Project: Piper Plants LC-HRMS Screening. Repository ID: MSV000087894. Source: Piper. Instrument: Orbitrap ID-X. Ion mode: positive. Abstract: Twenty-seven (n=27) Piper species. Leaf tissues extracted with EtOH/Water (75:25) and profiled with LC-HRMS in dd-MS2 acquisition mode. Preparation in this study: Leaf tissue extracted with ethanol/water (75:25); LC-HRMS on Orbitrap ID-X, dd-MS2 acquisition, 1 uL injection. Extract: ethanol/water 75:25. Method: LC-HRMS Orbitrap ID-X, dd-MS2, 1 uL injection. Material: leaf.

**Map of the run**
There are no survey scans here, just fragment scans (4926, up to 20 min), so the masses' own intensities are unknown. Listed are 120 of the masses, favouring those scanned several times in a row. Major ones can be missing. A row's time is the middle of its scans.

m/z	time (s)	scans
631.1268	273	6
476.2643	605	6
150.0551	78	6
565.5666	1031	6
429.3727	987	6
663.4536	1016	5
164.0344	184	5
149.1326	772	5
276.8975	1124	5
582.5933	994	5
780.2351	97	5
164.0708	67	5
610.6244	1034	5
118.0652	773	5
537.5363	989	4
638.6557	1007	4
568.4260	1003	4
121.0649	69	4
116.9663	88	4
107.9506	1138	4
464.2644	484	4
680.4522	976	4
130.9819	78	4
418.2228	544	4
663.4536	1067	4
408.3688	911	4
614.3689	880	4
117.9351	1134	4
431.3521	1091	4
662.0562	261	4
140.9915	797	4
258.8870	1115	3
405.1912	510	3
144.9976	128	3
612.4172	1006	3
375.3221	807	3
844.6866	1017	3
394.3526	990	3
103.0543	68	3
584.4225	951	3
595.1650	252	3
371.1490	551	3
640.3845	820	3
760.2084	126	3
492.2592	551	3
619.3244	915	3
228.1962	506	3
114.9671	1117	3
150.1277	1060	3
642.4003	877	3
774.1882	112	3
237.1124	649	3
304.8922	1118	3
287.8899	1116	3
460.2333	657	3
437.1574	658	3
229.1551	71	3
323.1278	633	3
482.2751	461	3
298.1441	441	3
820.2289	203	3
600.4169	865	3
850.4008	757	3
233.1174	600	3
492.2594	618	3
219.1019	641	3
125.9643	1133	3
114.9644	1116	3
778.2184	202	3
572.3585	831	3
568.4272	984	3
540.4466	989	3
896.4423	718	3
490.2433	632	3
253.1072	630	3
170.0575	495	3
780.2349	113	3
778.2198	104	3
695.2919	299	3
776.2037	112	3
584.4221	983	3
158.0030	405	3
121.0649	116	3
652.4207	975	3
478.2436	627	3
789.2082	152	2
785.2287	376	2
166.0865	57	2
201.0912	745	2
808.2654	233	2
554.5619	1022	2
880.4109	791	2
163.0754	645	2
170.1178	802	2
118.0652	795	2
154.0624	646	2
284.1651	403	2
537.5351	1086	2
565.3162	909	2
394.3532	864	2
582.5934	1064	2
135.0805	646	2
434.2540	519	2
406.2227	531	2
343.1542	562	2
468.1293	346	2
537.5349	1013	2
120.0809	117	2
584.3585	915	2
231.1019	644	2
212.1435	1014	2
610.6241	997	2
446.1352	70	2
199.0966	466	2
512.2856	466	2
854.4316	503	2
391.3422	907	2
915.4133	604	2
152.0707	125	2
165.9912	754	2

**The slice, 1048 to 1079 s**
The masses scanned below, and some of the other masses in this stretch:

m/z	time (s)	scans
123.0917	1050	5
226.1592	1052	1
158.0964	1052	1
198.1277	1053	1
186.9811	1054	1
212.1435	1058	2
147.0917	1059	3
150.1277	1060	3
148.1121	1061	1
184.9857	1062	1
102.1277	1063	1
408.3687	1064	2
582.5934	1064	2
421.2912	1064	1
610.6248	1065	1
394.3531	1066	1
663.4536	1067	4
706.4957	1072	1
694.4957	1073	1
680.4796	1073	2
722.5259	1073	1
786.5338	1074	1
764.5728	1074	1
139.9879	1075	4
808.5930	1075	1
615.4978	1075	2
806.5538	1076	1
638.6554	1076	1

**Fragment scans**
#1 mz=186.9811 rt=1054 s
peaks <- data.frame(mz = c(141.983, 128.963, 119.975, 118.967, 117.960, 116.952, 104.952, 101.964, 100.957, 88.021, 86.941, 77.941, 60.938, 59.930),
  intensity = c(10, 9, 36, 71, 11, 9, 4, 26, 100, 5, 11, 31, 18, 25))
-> Reads as inorganic or metal-containing ion.

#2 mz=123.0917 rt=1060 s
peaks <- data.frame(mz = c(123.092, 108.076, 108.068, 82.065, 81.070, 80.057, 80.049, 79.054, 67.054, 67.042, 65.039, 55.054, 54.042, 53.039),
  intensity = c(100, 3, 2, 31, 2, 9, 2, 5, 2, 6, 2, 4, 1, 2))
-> Tentative formulas, best first: C7H11N2+ 0.80. If right, neutral C7H10N2, [M+H]+. Under C7H11N2+: fragment formulas: 82.065 C5H8N+, 81.070 C6H9+, 80.049 C5H6N+, 79.054 C6H7+, 67.054 C5H7+, 65.039 C5H5+, 55.054 C4H7+, 53.039 C4H5+. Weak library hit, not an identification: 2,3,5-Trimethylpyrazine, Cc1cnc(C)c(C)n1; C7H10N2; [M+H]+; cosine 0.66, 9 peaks.

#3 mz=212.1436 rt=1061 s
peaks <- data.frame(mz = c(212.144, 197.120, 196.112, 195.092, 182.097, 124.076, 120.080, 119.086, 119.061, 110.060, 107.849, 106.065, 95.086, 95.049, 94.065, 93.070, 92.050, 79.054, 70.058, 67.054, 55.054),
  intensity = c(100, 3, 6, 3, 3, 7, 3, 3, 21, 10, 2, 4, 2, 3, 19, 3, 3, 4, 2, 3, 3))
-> Ion formula probably C15H18N+.
Annotated peaks: m/z 212.144 C15H18N+ (precursor); m/z 197.120 C14H15N+•; m/z 196.112 C14H14N+ (CH4 lost); m/z 182.097 C13H12N+ (C2H6 lost); m/z 120.080 C8H10N+ (C7H8 lost); m/z 119.086 C9H11+ (C6H7N lost); m/z 106.065 C7H8N+ (C8H10 lost); m/z 95.086 C7H11+ (C8H7N lost); m/z 94.065 C6H8N+ (C9H10 lost); m/z 93.070 C7H9+ (C8H9N lost); m/z 92.050 C6H6N+ (C9H12 lost); m/z 79.054 C6H7+ (C9H11N lost); m/z 67.054 C5H7+ (C10H11N lost); m/z 55.054 C4H7+ (C11H11N lost)

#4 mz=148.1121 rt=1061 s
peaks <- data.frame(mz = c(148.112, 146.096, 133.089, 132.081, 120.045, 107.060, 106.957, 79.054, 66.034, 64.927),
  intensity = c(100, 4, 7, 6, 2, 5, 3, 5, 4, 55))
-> Ion formula probably C10H14N+. This spectrum alone may not be enough to confirm it.

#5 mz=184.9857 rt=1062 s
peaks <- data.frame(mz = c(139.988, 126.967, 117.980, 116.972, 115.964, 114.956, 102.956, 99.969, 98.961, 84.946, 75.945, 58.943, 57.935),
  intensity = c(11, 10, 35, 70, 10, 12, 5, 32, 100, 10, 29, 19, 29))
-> Reads as inorganic or metal-containing ion.

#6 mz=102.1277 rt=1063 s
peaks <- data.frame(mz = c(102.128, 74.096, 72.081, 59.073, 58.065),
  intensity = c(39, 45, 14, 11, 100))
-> [M+H]+ of C6H15N, probably Triethylamine, CCN(CC)CC. Class: Organonitrogen compounds.
Annotated peaks: m/z 102.128 C6H16N+ (precursor); m/z 74.096 C4H12N+ (C2H4 lost); m/z 72.081 C4H10N+ (C2H6 lost); m/z 58.065 C3H8N+ (C3H8 lost)
Ranked candidates for C6H15N [M+H]+: 81% Triethylamine, CCN(CC)CC; 19% other

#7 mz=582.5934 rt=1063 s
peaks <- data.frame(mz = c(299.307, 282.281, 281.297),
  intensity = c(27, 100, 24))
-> Composition C36H76N3O2+; not identified further. Another ion of the same compound would help confirm this.

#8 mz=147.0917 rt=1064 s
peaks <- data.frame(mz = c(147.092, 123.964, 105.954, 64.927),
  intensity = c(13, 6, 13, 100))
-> Ion formula probably C9H11N2+. This spectrum alone may not be enough to confirm it. Some main peaks are unassigned, so the spectrum may be mixed.

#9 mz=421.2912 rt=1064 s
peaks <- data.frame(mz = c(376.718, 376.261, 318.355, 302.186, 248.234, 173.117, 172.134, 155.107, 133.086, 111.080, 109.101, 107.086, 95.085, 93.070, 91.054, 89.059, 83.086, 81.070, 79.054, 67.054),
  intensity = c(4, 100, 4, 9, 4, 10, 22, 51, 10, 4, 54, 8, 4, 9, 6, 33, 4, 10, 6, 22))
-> By mass alone: 173.117 C9H17O3+, 172.134 C9H18NO2+, 155.107 C9H15O2+, 133.086 C6H13O3+, 109.101 C8H13+, 107.086 C8H11+, 93.070 C7H9+, 91.054 C7H7+, 89.059 C4H9O2+, 81.070 C6H9+, 79.054 C6H7+, 67.054 C5H7+. Possible markers: 89.059 (polyethylene glycol unit). No confident formula. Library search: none.

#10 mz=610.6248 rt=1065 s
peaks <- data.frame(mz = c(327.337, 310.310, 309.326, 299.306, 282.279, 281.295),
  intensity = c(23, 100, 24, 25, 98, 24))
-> Tentative formulas, best first: C38H80N3O2+ 0.86. If right, neutral C38H79N3O2, [M+H]+. Under C38H80N3O2+: fragment formulas: 327.337 C20H43N2O+, 310.310 C20H40NO+, 309.326 C20H41N2+, 299.306 C18H39N2O+, 282.279 C18H36NO+, 281.295 C18H37N2+. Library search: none.

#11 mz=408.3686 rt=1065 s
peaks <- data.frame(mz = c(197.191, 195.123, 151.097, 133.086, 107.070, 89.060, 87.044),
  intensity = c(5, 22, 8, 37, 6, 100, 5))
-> [M+NH4]+ of C22H46O5; a weak lead is 2-[2-[2-(2-tetradecoxyethoxy)ethoxy]ethoxy]ethanol, CCCCCCCCCCCCCCOCCOCCOCCOCCO or something close to it. Class: Organooxygen compounds.
Annotated peaks: m/z 197.191 C13H25O+; m/z 195.123 C8H19O5+; m/z 151.097 C6H15O4+; m/z 107.070 C4H11O3+; m/z 87.044 C4H7O2+

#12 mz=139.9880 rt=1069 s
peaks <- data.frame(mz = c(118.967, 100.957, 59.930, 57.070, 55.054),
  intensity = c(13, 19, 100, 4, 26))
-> Reads as inorganic or metal-containing ion. A better scan would help confirm this.

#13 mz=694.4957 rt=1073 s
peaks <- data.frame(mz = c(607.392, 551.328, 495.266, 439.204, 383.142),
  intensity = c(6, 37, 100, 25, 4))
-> Tentative formulas, best first: C43H69NO4P+ 0.09. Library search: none.

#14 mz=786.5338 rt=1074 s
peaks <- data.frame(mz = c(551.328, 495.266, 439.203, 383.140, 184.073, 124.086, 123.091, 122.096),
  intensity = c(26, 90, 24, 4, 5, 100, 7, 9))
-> By mass alone: 124.086 C6H10N3+, 123.091 C7H11N2+, 122.096 C8H12N+. No confident formula. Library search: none.

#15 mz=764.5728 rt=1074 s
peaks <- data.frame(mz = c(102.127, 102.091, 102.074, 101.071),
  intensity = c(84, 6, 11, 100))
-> By mass alone: 102.127 C6H16N+, 102.091 C5H12NO+, 101.071 C4H9N2O+. No confident formula. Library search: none.

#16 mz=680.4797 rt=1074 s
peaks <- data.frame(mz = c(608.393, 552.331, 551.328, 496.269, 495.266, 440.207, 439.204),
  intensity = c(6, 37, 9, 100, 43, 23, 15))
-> Ion formula probably C42H67NO4P+.

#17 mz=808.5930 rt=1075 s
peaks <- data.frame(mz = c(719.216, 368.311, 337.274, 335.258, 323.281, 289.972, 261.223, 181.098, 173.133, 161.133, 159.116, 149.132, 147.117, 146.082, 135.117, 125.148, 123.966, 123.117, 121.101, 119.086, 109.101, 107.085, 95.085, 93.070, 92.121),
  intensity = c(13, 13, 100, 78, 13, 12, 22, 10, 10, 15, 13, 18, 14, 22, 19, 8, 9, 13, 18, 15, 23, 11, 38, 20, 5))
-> By mass alone: 173.133 C13H17+, 135.117 C10H15+, 123.117 C9H15+, 121.101 C9H13+, 119.086 C9H11+, 109.101 C8H13+, 107.085 C8H11+, 95.085 C7H11+, 93.070 C7H9+. No confident formula. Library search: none.

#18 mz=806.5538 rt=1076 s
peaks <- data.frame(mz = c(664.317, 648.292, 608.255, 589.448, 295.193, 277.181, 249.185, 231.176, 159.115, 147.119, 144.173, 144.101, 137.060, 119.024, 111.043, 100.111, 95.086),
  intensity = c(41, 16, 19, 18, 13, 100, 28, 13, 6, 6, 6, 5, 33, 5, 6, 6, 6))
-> By mass alone: 137.060 C8H9O2+, 111.043 C6H7O2+, 95.086 C7H11+. No confident formula. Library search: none.

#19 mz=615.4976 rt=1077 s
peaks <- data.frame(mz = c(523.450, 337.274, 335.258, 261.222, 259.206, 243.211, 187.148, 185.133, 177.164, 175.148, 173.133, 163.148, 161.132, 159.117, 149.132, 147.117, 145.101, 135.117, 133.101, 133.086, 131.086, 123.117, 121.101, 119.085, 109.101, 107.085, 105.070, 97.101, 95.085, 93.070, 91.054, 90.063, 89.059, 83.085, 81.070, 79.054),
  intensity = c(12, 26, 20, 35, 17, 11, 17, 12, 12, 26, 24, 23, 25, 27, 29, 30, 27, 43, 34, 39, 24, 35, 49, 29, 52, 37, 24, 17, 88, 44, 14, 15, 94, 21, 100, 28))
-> Ion formula probably C39H67O5+.
Annotated peaks: m/z 523.450 C36H59O2+ (C3H8O3 lost); m/z 337.274 C21H37O3+; m/z 335.258 C21H35O3+; m/z 261.222 C18H29O+; m/z 259.206 C18H27O+; m/z 243.211 C18H27+; m/z 187.148 C14H19+; m/z 185.133 C14H17+; m/z 177.164 C13H21+; m/z 175.148 C13H19+; m/z 173.133 C13H17+; m/z 163.148 C12H19+; m/z 161.132 C12H17+; m/z 159.117 C12H15+; m/z 149.132 C11H17+; m/z 147.117 C11H15+; m/z 145.101 C11H13+; m/z 135.117 C10H15+; m/z 133.101 C10H13+; m/z 131.086 C10H11+; m/z 123.117 C9H15+; m/z 121.101 C9H13+; m/z 119.085 C9H11+; m/z 109.101 C8H13+; m/z 107.085 C8H11+; m/z 105.070 C8H9+; m/z 97.101 C7H13+; m/z 95.085 C7H11+; m/z 93.070 C7H9+; m/z 91.054 C7H7+; m/z 83.085 C6H11+; m/z 81.070 C6H9+; m/z 79.054 C6H7+

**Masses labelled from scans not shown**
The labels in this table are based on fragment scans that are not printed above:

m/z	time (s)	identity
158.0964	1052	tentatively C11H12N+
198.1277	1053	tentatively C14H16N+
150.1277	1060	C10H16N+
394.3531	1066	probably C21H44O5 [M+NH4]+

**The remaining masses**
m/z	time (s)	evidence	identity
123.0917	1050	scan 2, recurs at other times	unknown (perhaps background, or a peak's tail)
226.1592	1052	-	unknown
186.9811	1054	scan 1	probably an inorganic or metal-containing ion
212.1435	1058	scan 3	tentatively C15H18N+
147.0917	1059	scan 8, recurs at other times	tentatively C9H11N2+ (the spectrum may be mixed) (perhaps background, or a peak's tail)
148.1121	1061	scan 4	tentatively C10H14N+
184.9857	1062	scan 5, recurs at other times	probably an inorganic or metal-containing ion (perhaps background, or a peak's tail)
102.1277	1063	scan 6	likely Triethylamine, C6H15N [M+H]+, usually a lab contaminant
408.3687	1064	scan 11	tentatively 2-[2-[2-(2-tetradecoxyethoxy)ethoxy]ethoxy]ethanol or an isomer, C22H46O5 [M+NH4]+, usually a lab contaminant
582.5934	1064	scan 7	probably C36H76N3O2+
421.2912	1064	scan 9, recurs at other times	unknown (perhaps background, or a peak's tail)
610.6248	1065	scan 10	unknown
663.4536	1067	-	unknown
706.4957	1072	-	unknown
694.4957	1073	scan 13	unknown
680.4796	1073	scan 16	tentatively C42H67NO4P+
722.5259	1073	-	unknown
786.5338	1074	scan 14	unknown
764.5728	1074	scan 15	unknown
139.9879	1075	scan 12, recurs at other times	probably an inorganic or metal-containing ion (perhaps background, or a peak's tail)
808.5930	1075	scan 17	unknown
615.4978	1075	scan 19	tentatively C39H67O5+
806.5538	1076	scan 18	unknown
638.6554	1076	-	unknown